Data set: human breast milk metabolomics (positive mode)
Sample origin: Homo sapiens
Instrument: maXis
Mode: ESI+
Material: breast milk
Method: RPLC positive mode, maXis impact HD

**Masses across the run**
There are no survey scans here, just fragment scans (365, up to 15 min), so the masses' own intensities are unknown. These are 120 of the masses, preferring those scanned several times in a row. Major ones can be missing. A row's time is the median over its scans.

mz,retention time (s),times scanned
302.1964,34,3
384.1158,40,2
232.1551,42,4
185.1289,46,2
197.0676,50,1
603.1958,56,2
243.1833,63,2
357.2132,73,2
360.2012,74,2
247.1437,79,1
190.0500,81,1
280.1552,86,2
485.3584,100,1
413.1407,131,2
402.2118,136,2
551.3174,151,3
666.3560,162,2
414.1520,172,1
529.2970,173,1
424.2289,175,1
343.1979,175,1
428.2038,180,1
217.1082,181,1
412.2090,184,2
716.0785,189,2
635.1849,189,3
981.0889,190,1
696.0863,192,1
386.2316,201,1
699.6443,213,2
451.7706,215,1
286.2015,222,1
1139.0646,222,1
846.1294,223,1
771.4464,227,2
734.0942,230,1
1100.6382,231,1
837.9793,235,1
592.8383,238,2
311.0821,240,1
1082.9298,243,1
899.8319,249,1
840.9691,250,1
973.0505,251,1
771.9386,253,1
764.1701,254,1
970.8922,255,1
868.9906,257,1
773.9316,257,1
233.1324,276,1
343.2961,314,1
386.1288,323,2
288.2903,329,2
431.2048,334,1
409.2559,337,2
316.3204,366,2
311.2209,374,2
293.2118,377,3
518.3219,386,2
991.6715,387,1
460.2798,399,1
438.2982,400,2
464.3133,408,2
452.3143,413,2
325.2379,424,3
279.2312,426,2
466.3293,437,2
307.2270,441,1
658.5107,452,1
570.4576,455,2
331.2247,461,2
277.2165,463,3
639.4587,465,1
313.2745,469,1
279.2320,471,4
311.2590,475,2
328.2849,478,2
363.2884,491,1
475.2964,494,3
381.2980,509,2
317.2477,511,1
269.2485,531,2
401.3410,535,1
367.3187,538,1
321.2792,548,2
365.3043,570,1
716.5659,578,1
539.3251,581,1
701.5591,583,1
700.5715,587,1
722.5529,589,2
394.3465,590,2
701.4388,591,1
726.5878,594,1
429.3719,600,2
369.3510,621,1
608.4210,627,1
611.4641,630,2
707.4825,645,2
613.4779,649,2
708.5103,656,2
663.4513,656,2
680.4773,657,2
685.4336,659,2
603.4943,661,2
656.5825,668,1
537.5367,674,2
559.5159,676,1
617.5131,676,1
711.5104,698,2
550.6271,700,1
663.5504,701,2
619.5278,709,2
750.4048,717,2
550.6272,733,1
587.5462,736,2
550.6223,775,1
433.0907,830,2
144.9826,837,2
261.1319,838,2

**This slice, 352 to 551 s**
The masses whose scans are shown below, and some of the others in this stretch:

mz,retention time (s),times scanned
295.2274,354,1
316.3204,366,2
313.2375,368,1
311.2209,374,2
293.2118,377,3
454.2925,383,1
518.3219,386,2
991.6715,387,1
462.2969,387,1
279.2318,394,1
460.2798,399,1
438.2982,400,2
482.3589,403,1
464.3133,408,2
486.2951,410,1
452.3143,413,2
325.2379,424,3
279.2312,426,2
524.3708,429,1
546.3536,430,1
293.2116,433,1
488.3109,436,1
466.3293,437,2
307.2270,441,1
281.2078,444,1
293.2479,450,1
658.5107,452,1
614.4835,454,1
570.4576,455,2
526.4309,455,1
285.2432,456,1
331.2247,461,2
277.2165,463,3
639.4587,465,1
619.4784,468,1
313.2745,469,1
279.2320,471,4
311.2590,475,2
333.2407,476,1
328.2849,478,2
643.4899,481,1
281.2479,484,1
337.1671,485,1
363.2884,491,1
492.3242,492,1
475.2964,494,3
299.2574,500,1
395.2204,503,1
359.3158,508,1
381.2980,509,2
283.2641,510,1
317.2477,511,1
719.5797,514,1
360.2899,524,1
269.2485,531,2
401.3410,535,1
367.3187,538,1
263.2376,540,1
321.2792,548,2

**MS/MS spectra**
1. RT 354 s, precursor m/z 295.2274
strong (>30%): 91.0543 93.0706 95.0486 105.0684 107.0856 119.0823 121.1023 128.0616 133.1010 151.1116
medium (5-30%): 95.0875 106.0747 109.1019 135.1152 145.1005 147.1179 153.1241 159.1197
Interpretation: Composition C18H31O3+; not identified further.

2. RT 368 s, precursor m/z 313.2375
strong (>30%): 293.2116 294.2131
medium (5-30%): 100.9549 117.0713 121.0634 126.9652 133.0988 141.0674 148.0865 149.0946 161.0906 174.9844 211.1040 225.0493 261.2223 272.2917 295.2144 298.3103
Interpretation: Ion formula probably C18H33O4+. This scan alone may not settle the call. Much of the strong signal is not assigned to this ion.

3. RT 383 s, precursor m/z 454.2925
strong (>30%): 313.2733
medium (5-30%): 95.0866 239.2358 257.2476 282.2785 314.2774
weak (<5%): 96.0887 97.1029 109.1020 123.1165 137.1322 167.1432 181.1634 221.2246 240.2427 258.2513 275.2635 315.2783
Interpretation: lysophosphatidylethanolamine; LPE 16:0; C21H44NO7P; [M+H]+.
Peak assignments: 313.2733 C19H37O3+ loss of C2H8NO4P; 282.2785 C18H36NO+ loss of C3H9O6P; 257.2476 C16H33O2+ loss of C5H12NO5P; 239.2358 C16H31O+; 221.2246 C16H29+; 109.1020 C8H13+; 95.0866 C7H11+

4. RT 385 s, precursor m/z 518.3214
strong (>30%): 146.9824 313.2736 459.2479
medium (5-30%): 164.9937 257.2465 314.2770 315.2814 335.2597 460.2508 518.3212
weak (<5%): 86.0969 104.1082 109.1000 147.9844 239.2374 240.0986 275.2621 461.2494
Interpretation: A weak lead: LPC 16:0, C24H50NO7P, [M+Na]+.
Peak assignments: 518.3212 C24H50NNaO7P+ precursor; 459.2479 C21H41NaO7P+ loss of C3H9N; 313.2736 C19H37O3+; 257.2465 C16H33O2+; 239.2374 C16H31O+; 146.9824 C2H5NaO4P+

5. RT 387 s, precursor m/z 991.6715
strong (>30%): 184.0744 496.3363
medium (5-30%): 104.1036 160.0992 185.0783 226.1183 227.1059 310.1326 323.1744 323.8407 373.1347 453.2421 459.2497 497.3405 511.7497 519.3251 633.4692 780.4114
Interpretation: Appears at about the same time as scan 4, and the two masses fit one molecule, C24H50NO7P, as [M+Na]+ there and [2M+H]+ here. The ion is then C48H101N2O14P2+.
Peak assignments: 310.1326 C12H26NO4P2+

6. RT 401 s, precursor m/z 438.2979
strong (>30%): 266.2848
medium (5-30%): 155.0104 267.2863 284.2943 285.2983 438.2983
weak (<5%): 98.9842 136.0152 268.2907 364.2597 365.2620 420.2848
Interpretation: C21H44NO6P, [M+H]+: LPE O-16:1 or an isomer (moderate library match).
Peak assignments: 438.2983 C21H45NO6P+ precursor; 420.2848 C21H43NO5P+ loss of H2O; 364.2597 C18H39NO4P+ loss of C3H6O2; 284.2943 C18H38NO+ loss of C3H7O5P; 266.2848 C18H36N+ loss of C3H9O6P; 155.0104 C3H8O5P+; 98.9842 H4O4P+

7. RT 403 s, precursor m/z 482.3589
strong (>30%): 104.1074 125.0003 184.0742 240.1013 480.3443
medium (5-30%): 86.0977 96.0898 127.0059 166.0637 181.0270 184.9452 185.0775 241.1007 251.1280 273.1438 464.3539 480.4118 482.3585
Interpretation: Low-mass fragments fit 104.1074 C5H14NO+, 86.0977 C5H12N+. Often a marker: 104.1074 (choline); isomers are possible. Formula: undetermined. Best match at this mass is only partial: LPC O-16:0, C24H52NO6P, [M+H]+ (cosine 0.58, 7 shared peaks).

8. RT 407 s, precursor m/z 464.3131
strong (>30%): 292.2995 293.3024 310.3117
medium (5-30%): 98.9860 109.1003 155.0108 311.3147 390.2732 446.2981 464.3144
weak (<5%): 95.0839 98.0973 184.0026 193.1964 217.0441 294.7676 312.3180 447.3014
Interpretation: Likely formula C23H46NO6P ([M+H]+, ion C23H47NO6P+).
Peak assignments: 464.3144 C23H47NO6P+ precursor; 310.3117 C20H40NO+ loss of C3H7O5P; 292.2995 C20H38N+ loss of C3H9O6P; 155.0108 C3H8O5P+; 109.1003 C8H13+; 98.9860 H4O4P+
Candidates for C23H46NO6P [M+H]+, with the chance of each: CCCCCC=CCC=CCCCCCCCCNCCOP(=O)(O)OCC(O)CO (in silico): 14%; something else: 86%

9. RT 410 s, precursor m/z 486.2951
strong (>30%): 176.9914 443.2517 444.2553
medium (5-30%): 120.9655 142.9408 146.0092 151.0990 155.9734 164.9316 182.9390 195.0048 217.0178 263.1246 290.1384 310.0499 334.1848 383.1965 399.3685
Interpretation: Elutes with scan 8, and the two masses fit one molecule, C23H46NO6P, as [M+H]+ there and [M+Na]+ here. A weak lead: LPE O-18:2, C23H46NO6P, [M+Na]+.
Peak assignments: 443.2517 C21H41NaO6P+ loss of C2H5N; 383.1965 C18H33NaO5P+ loss of C5H13NO; 176.9914 C3H7NaO5P+

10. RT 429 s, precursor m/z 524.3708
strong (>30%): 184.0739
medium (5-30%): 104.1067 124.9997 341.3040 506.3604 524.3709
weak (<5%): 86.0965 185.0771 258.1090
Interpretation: LPC 18:0, C26H54NO7P, [M+H]+; lysophosphatidylcholine by its class-specific fragments. The spectrum gives chain length, not branching or attachment site.
Peak assignments: 524.3709 C26H55NO7P+ precursor; 506.3604 C26H53NO6P+ loss of H2O; 341.3040 C21H41O3+ loss of C5H14NO4P; 184.0739 C5H15NO4P+; 124.9997 C2H6O4P+; 104.1067 C5H14NO+

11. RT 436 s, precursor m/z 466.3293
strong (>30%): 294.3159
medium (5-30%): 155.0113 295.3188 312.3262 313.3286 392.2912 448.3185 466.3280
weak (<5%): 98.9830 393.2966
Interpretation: Likely formula C23H48NO6P ([M+H]+, ion C23H49NO6P+). Likely class: Glycerophospholipids.
Peak assignments: 466.3280 C23H49NO6P+ precursor; 448.3185 C23H47NO5P+ loss of H2O; 392.2912 C20H43NO4P+ loss of C3H6O2; 312.3262 C20H42NO+ loss of C3H7O5P; 294.3159 C20H40N+ loss of C3H9O6P; 155.0113 C3H8O5P+
Candidates for C23H48NO6P [M+H]+, with the chance of each: CCCCCCCCC=CCCCCCCCCNCCOP(=O)(O)OCC(O)CO (in silico): 9%; something else: 91%

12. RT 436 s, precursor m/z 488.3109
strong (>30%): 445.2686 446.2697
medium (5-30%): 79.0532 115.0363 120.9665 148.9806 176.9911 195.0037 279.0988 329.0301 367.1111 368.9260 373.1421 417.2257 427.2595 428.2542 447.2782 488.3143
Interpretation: Comes out with scan 11, and the two masses fit one molecule, C23H48NO6P, as [M+H]+ there and [M+Na]+ here. A weak lead: LPE O-18:1, C23H48NO6P, [M+Na]+.
Peak assignments: 488.3143 C23H48NNaO6P+ precursor; 445.2686 C21H43NaO6P+ loss of C2H5N; 428.2542 C20H40NNaO5P+ loss of C3H8O; 427.2595 C21H41NaO5P+ loss of C2H7NO; 115.0363 C3H8NaO3+

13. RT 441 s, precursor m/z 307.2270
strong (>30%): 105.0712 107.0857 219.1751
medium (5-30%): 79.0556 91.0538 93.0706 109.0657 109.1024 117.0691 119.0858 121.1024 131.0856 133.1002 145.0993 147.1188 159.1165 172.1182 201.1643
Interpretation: Composition C19H31O3+; not identified further.
Peak assignments: 219.1751 C15H23O+ loss of C4H8O2; 201.1643 C15H21+ loss of C4H10O3; 159.1165 C12H15+ loss of C7H16O3; 147.1188 C11H15+ loss of C8H16O3; 133.1002 C10H13+ loss of C9H18O3; 131.0856 C10H11+ loss of C9H20O3; 121.1024 C9H13+ loss of C10H18O3; 119.0858 C9H11+ loss of C10H20O3; 117.0691 C9H9+ loss of C10H22O3; 109.1024 C8H13+ loss of C11H18O3; 109.0657 C7H9O+ loss of C12H22O2; 107.0857 C8H11+; 105.0712 C8H9+; 93.0706 C7H9+; 91.0538 C7H7+; 79.0556 C6H7+

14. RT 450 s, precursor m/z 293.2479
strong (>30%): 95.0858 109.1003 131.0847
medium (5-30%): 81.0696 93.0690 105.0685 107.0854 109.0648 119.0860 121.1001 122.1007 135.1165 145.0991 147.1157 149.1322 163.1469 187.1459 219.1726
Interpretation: Composition C19H33O2+; not identified further.
Peak assignments: 219.1726 C15H23O+ loss of C4H10O; 163.1469 C12H19+ loss of C7H14O2; 149.1322 C11H17+ loss of C8H16O2; 147.1157 C11H15+ loss of C8H18O2; 135.1165 C10H15+ loss of C9H18O2; 131.0847 C10H11+; 121.1001 C9H13+ loss of C10H20O2; 119.0860 C9H11+ loss of C10H22O2; 109.1003 C8H13+ loss of C11H20O2; 109.0648 C7H9O+ loss of C12H24O; 107.0854 C8H11+ loss of C11H22O2; 105.0685 C8H9+ loss of C11H24O2; 95.0858 C7H11+ loss of C12H22O2; 93.0690 C7H9+; 81.0696 C6H9+

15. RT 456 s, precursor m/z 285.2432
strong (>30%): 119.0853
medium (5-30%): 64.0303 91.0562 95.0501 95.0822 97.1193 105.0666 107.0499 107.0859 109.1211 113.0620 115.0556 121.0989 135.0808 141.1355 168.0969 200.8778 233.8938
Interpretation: Ion formula probably C17H33O3+.
Peak assignments: 135.0808 C9H11O+; 119.0853 C9H11+; 107.0859 C8H11+; 107.0499 C7H7O+; 95.0501 C6H7O+
Candidates for C17H32O3 [M+H]+, with the chance of each: 10-hydroxy-11,11,13-trimethyltetradecane-5,9-dione, CCCCC(=O)CCCC(=O)C(O)C(C)(C)CC(C)C: 10%; something else: 90%

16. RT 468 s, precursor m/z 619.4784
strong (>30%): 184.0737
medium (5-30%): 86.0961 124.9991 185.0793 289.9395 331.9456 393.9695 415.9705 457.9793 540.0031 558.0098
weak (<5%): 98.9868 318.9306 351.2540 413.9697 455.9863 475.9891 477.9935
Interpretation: sphingomyelin; SM 28:1;O2; C33H67N2O6P; [M+H]+.
Peak assignments: 184.0737 C5H15NO4P+; 86.0961 C5H12N+

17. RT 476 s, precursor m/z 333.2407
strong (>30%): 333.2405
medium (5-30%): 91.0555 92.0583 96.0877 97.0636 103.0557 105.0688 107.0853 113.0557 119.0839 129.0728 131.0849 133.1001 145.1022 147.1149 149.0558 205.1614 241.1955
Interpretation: A weak lead: FA 18:2;O methyl ester, C19H34O3, [M+Na]+. Another ion of the same compound would help confirm this.
Peak assignments: 333.2405 C19H34NaO3+ precursor; 145.1022 C11H13+; 107.0853 C8H11+; 103.0557 C8H7+; 91.0555 C7H7+

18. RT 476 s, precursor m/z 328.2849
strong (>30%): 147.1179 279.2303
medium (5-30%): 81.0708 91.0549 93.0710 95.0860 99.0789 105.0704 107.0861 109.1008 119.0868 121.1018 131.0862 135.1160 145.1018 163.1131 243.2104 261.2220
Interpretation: Elutes with scan 17, and the two masses fit one molecule, C19H34O3, as [M+Na]+ there and [M+NH4]+ here. So this ion is probably C19H38NO3+.
Peak assignments: 279.2303 C18H31O2+; 261.2220 C18H29O+; 243.2104 C18H27+; 163.1131 C11H15O+; 147.1179 C11H15+; 145.1018 C11H13+; 135.1160 C10H15+; 131.0862 C10H11+; 121.1018 C9H13+; 119.0868 C9H11+; 109.1008 C8H13+; 107.0861 C8H11+; 105.0704 C8H9+; 95.0860 C7H11+; 93.0710 C7H9+; 91.0549 C7H7+; 81.0708 C6H9+

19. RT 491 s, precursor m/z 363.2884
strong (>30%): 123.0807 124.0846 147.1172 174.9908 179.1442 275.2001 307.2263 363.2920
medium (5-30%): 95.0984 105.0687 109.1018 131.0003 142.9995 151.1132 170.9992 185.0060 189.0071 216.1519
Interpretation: Neutral losses: C4H8 to 307.2263. Ranked ion formulas (unconfirmed): C23H39O3+ 0.54. Assuming C23H39O3+: fragment formulas: 307.2263 C19H31O3+, 275.2001 C18H27O2+, 179.1442 C12H19O+, 151.1132 C10H15O+, 147.1172 C11H15+, 123.0807 C8H11O+, 109.1018 C8H13+, 105.0687 C8H9+. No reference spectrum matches.

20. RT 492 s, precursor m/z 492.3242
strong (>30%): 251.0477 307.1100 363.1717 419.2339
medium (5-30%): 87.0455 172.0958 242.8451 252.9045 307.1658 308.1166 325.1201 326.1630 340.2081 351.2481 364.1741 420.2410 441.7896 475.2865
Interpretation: Tentatively bis(2,4-ditert-butylphenyl) hydrogen phosphate, CC(C)(C)c1ccc(OP(=O)(O)Oc2ccc(C(C)(C)C)cc2C(C)(C)C)c(C(C)(C)C)c1 (C28H43O4P, [M+NH4]+).
Peak assignments: 419.2339 C24H36O4P+ loss of C4H11N; 363.1717 C20H28O4P+ loss of C8H19N; 307.1100 C16H20O4P+ loss of C12H27N
Candidates for C28H43O4P [M+NH4]+, with the chance of each: bis(2,4-ditert-butylphenyl) hydrogen phosphate, CC(C)(C)c1ccc(OP(=O)(O)Oc2ccc(C(C)(C)C)cc2C(C)(C)C)c(C(C)(C)C)c1: 59%; bis(2,6-ditert-butylphenyl) hydrogen phosphate, CC(C)(C)c1cccc(C(C)(C)C)c1OP(=O)(O)Oc1c(C(C)(C)C)cccc1C(C)(C)C: 4%; bis(3,5-ditert-butylphenyl) hydrogen phosphate, CC(C)(C)c1cc(OP(=O)(O)Oc2cc(C(C)(C)C)cc(C(C)(C)C)c2)cc(C(C)(C)C)c1: 3%; something else: 34%

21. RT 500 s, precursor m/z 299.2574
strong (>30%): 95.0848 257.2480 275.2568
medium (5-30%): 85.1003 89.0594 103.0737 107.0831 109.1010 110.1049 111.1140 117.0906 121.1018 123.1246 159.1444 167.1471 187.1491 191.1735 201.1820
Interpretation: Ion formula probably C18H35O3+.

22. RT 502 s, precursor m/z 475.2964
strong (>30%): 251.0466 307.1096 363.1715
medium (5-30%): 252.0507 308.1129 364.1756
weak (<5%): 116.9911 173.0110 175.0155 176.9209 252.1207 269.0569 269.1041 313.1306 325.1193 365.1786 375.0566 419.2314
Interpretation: Comes out with scan 20, and together they fit one molecule, C28H43O4P, as [M+NH4]+ there and [M+H]+ here. So this ion is probably C28H44O4P+.
Peak assignments: 419.2314 C24H36O4P+ loss of C4H8; 363.1715 C20H28O4P+ loss of C8H16; 307.1096 C16H20O4P+ loss of C12H24; 251.0466 C12H12O4P+; 175.0155 C6H8O4P+

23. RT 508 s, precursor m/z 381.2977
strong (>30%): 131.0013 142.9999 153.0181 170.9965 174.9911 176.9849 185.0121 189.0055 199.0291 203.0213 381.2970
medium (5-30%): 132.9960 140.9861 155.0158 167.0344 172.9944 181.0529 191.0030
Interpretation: Composition C21H42NaO4+; not identified further. Another ion of the same compound would help confirm this. Much of the strong signal is not assigned to this ion.

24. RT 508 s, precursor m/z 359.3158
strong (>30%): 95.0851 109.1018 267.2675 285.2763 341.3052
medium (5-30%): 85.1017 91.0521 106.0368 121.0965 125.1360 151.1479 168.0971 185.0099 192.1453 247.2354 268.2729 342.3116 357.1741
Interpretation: Likely formula C21H42O4 ([M+H]+, ion C21H43O4+).
Peak assignments: 341.3052 C21H41O3+ loss of H2O; 267.2675 C18H35O+ loss of C3H8O3; 151.1479 C11H19+; 109.1018 C8H13+; 95.0851 C7H11+; 85.1017 C6H13+

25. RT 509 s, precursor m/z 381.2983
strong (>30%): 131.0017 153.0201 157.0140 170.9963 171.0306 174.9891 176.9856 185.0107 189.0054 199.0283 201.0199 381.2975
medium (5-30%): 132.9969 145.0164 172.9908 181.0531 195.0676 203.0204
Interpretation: Elutes with scan 24, and together they fit one molecule, C21H42O4, as [M+H]+ there and [M+Na]+ here. That would make the ion C21H42NaO4+.

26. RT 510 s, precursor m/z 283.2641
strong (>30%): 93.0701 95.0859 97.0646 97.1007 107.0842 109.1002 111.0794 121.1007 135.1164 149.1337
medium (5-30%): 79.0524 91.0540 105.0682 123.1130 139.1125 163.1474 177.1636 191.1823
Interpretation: Likely formula C18H34O2 ([M+H]+, ion C18H35O2+).
Peak assignments: 149.1337 C11H17+; 139.1125 C9H15O+ loss of C9H20O; 135.1164 C10H15+; 121.1007 C9H13+; 111.0794 C7H11O+ loss of C11H24O; 109.1002 C8H13+ loss of C10H22O2; 107.0842 C8H11+; 97.1007 C7H13+ loss of C11H22O2; 97.0646 C6H9O+ loss of C12H26O; 95.0859 C7H11+ loss of C11H24O2; 93.0701 C7H9+; 91.0540 C7H7+

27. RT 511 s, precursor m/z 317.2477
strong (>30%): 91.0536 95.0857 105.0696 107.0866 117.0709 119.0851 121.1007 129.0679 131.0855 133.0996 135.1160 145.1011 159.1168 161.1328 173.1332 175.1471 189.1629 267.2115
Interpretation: Composition C21H33O2+; not identified further.
Peak assignments: 267.2115 C20H27+; 189.1629 C14H21+ loss of C7H12O2; 175.1471 C13H19+ loss of C8H14O2; 173.1332 C13H17+ loss of C8H16O2; 161.1328 C12H17+ loss of C9H16O2; 159.1168 C12H15+ loss of C9H18O2; 145.1011 C11H13+ loss of C10H20O2; 135.1160 C10H15+ loss of C11H18O2; 131.0855 C10H11+ loss of C11H22O2; 121.1007 C9H13+ loss of C12H20O2; 119.0851 C9H11+ loss of C12H22O2; 117.0709 C9H9+; 107.0866 C8H11+; 105.0696 C8H9+; 95.0857 C7H11+; 91.0536 C7H7+

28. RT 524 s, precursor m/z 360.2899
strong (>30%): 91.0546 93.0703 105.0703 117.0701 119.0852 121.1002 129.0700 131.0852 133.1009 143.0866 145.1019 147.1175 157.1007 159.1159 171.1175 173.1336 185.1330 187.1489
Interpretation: Ion formula probably C20H42NO2S+. The call may need more than this one scan.
Peak assignments: 187.1489 C14H19+; 173.1336 C13H17+; 159.1159 C12H15+; 147.1175 C11H15+; 145.1019 C11H13+; 133.1009 C10H13+; 131.0852 C10H11+; 121.1002 C9H13+; 119.0852 C9H11+; 117.0701 C9H9+; 105.0703 C8H9+; 93.0703 C7H9+; 91.0546 C7H7+

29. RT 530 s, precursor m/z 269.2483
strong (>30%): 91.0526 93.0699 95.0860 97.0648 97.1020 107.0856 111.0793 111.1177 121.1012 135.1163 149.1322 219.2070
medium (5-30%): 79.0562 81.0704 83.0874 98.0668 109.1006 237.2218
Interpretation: Probably FA 16:1 methyl ester, C17H32O2, as [M+H]+.
Peak assignments: 237.2218 C16H29O+ loss of CH4O; 135.1163 C10H15+; 121.1012 C9H13+; 111.1177 C8H15+ loss of C9H18O2; 111.0793 C7H11O+ loss of C10H22O; 109.1006 C8H13+ loss of C9H20O2; 107.0856 C8H11+; 97.1020 C7H13+ loss of C10H20O2; 97.0648 C6H9O+ loss of C11H24O; 95.0860 C7H11+ loss of C10H22O2; 93.0699 C7H9+; 83.0874 C6H11+ loss of C11H22O2; 81.0704 C6H9+ loss of C11H24O2

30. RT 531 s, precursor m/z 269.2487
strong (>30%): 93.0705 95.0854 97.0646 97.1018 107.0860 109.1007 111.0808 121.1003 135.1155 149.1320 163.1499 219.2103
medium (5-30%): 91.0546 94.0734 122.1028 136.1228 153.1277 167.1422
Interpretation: Probably FA 16:1 methyl ester, C17H32O2, as [M+H]+.
Peak assignments: 219.2103 C16H27+; 167.1422 C11H19O+ loss of C6H14O; 153.1277 C10H17O+ loss of C7H16O; 135.1155 C10H15+; 121.1003 C9H13+; 111.0808 C7H11O+ loss of C10H22O; 109.1007 C8H13+ loss of C9H20O2; 107.0860 C8H11+; 97.1018 C7H13+ loss of C10H20O2; 97.0646 C6H9O+ loss of C11H24O; 95.0854 C7H11+ loss of C10H22O2; 93.0705 C7H9+; 91.0546 C7H7+

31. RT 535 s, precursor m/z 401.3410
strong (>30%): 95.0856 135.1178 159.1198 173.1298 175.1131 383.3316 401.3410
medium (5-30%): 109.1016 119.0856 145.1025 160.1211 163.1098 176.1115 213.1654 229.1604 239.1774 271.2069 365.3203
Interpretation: Composition C27H45O2+; not identified further.
Peak assignments: 401.3410 C27H45O2+ precursor; 383.3316 C27H43O+ loss of H2O; 365.3203 C27H41+ loss of 2 H2O; 271.2069 C19H27O+ loss of C8H18O; 229.1604 C16H21O+ loss of C11H24O; 213.1654 C16H21+ loss of C11H24O2; 175.1131 C12H15O+; 145.1025 C11H13+; 135.1178 C10H15+; 119.0856 C9H11+; 109.1016 C8H13+; 95.0856 C7H11+
Candidates, with the chance of each: 7-Oxocholesterol, CC(C)CCCC(C)C1CCC2C3C(=O)C=C4CC(O)CCC4(C)C3CCC12C as [M+H]+: 11%; alfacalcidol, C=C1C(=CC=C2CCCC3(C)C2CCC3C(C)CCCC(C)C)CC(O)CC1O as [M+H]+: 8%; 7alpha,25-dihydroxycholesterol, CC(CCCC(C)(C)O)C1CCC2C3C(O)C=C4CC(O)CCC4(C)C3CCC12C as [M+H-H2O]+: 7%; something else: 74%

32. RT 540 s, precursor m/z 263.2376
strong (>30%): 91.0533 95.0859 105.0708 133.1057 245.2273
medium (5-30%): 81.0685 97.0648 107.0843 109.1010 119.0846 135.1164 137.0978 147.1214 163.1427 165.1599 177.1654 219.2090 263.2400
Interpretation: Composition C18H31O+; not identified further.
Peak assignments: 263.2400 C18H31O+ precursor; 245.2273 C18H29+ loss of H2O; 219.2090 C16H27+ loss of C2H4O; 177.1654 C13H21+ loss of C5H10O; 137.0978 C9H13O+ loss of C9H18; 135.1164 C10H15+ loss of C8H16O; 119.0846 C9H11+ loss of C9H20O; 109.1010 C8H13+ loss of C10H18O; 107.0843 C8H11+ loss of C10H20O; 105.0708 C8H9+ loss of C10H22O; 97.0648 C6H9O+ loss of C12H22; 95.0859 C7H11+ loss of C11H20O; 91.0533 C7H7+ loss of C11H24O; 81.0685 C6H9+ loss of C12H22O

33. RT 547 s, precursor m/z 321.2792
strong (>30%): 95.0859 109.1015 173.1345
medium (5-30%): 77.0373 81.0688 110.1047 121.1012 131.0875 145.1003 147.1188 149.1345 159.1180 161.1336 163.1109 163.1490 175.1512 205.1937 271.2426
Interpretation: A weak lead: FA 20:3 methyl ester, C21H36O2, [M+H]+.
Peak assignments: 271.2426 C20H31+; 205.1937 C15H25+ loss of C6H12O2; 173.1345 C13H17+; 163.1490 C12H19+ loss of C9H18O2; 163.1109 C11H15O+ loss of C10H22O; 161.1336 C12H17+ loss of C9H20O2; 159.1180 C12H15+; 147.1188 C11H15+ loss of C10H22O2; 145.1003 C11H13+; 121.1012 C9H13+; 109.1015 C8H13+; 95.0859 C7H11+; 81.0688 C6H9+; 77.0373 C6H5+

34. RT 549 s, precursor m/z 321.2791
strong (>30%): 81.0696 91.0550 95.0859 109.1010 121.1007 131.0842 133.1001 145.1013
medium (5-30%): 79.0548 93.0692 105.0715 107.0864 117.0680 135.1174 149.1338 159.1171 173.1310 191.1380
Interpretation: Likely formula C21H36O2 ([M+H]+, ion C21H37O2+).
Peak assignments: 159.1171 C12H15+; 149.1338 C11H17+ loss of C10H20O2; 145.1013 C11H13+; 135.1174 C10H15+ loss of C11H22O2; 133.1001 C10H13+ loss of C11H24O2; 131.0842 C10H11+; 121.1007 C9H13+; 109.1010 C8H13+; 107.0864 C8H11+; 105.0715 C8H9+; 95.0859 C7H11+; 93.0692 C7H9+; 91.0550 C7H7+; 81.0696 C6H9+; 79.0548 C6H7+

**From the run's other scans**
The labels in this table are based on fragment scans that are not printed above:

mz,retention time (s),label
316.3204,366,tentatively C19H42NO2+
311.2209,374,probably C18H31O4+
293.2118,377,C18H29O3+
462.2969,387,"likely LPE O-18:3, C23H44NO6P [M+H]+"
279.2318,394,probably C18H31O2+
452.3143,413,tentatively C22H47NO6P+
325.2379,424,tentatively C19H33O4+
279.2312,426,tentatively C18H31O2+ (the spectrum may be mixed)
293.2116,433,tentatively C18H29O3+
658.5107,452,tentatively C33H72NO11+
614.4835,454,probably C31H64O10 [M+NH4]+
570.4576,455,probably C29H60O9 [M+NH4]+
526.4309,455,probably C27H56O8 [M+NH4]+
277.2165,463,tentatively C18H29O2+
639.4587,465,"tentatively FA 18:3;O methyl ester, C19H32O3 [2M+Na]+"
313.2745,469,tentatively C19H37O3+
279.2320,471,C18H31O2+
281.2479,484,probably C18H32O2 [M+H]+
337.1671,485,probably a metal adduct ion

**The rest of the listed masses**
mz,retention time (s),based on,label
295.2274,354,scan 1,probably C18H31O3+
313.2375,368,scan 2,tentatively C18H33O4+ (the spectrum may be mixed)
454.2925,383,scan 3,"LPE 16:0, C21H44NO7P [M+H]+"
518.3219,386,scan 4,"tentatively LPC 16:0, C24H50NO7P [M+Na]+"
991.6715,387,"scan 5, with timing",probably [2M+H]+ of the molecule that gives 518.3219 (tentatively LPC 16:0)
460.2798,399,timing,probably [M+Na]+ of the molecule that gives 438.2982 (tentatively LPE O-16:1 or an isomer)
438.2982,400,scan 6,"tentatively LPE O-16:1 or an isomer, C21H44NO6P [M+H]+"
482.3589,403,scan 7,unknown
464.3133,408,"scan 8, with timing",probably [M+H]+ of the molecule that gives 486.2951 (tentatively LPE O-18:2)
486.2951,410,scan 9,"tentatively LPE O-18:2, C23H46NO6P [M+Na]+"
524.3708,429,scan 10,"LPC 18:0, C26H54NO7P [M+H]+"
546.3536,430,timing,probably [M+Na]+ of the molecule that gives 524.3708 (LPC 18:0)
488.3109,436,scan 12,"tentatively LPE O-18:1, C23H48NO6P [M+Na]+"
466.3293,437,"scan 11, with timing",probably [M+H]+ of the molecule that gives 488.3109 (tentatively LPE O-18:1)
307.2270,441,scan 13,C19H31O3+
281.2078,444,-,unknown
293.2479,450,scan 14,C19H33O2+
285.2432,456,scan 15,tentatively C17H33O3+
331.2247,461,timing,probably [M+Na]+ of the molecule that gives 639.4587 (tentatively FA 18:3;O methyl ester)
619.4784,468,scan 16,"SM 28:1;O2, C33H67N2O6P [M+H]+"
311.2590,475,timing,probably [M+H]+ of the molecule that gives 333.2407 (tentatively FA 18:2;O methyl ester)
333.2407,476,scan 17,"tentatively FA 18:2;O methyl ester, C19H34O3 [M+Na]+"
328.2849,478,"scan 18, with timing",probably [M+NH4]+ of the molecule that gives 333.2407 (tentatively FA 18:2;O methyl ester)
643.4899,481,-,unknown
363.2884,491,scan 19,unknown
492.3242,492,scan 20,"tentatively bis(2,4-ditert-butylphenyl) hydrogen phosphate, C28H43O4P [M+NH4]+, usually a lab contaminant"
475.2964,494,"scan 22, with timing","probably [M+H]+ of the molecule that gives 492.3242 (C28H43O4P), usually a lab contaminant"
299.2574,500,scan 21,tentatively C18H35O3+
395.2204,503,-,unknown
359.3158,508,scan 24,probably C21H42O4 [M+H]+
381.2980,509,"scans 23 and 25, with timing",probably [M+Na]+ of the molecule that gives 359.3158 (C21H42O4)
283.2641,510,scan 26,probably C18H34O2 [M+H]+
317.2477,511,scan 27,C21H33O2+
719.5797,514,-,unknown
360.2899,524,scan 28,tentatively C20H42NO2S+
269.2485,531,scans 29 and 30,"likely FA 16:1 methyl ester, C17H32O2 [M+H]+"
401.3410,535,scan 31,C27H45O2+
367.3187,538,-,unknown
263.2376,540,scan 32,C18H31O+
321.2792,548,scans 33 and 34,"tentatively FA 20:3 methyl ester, C21H36O2 [M+H]+"

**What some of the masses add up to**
- At 386 s, 2 masses probably come from one molecule, tentatively LPC 16:0 (C24H50NO7P): 518.3219 [M+Na]+ and 991.6715 [2M+H]+.
- At 400 s, 2 masses probably come from one molecule, tentatively LPE O-16:1 or an isomer (C21H44NO6P): 438.2982 [M+H]+ and 460.2798 [M+Na]+.
- At 410 s, 2 masses probably come from one molecule, tentatively LPE O-18:2 (C23H46NO6P): 486.2951 [M+Na]+ and 464.3133 [M+H]+.
- At 429 s, 2 masses probably come from one molecule, LPC 18:0 (C26H54NO7P): 524.3708 [M+H]+ and 546.3536 [M+Na]+.
- At 436 s, 2 masses probably come from one molecule, tentatively LPE O-18:1 (C23H48NO6P): 488.3109 [M+Na]+ and 466.3293 [M+H]+.
- At 465 s, 2 masses probably come from one molecule, tentatively FA 18:3;O methyl ester (C19H32O3): 639.4587 [2M+Na]+ and 331.2247 [M+Na]+.
- At 476 s, 3 masses probably come from one molecule, tentatively FA 18:2;O methyl ester (C19H34O3): 333.2407 [M+Na]+, 311.2590 [M+H]+ and 328.2849 [M+NH4]+.
- At 492 s, 2 masses probably come from one molecule, tentatively bis(2,4-ditert-butylphenyl) hydrogen phosphate (C28H43O4P), usually a lab contaminant: 492.3242 [M+NH4]+ and 475.2964 [M+H]+.
- At 508 s, 2 masses probably come from one molecule, C21H42O4: 359.3158 [M+H]+ and 381.2980 [M+Na]+.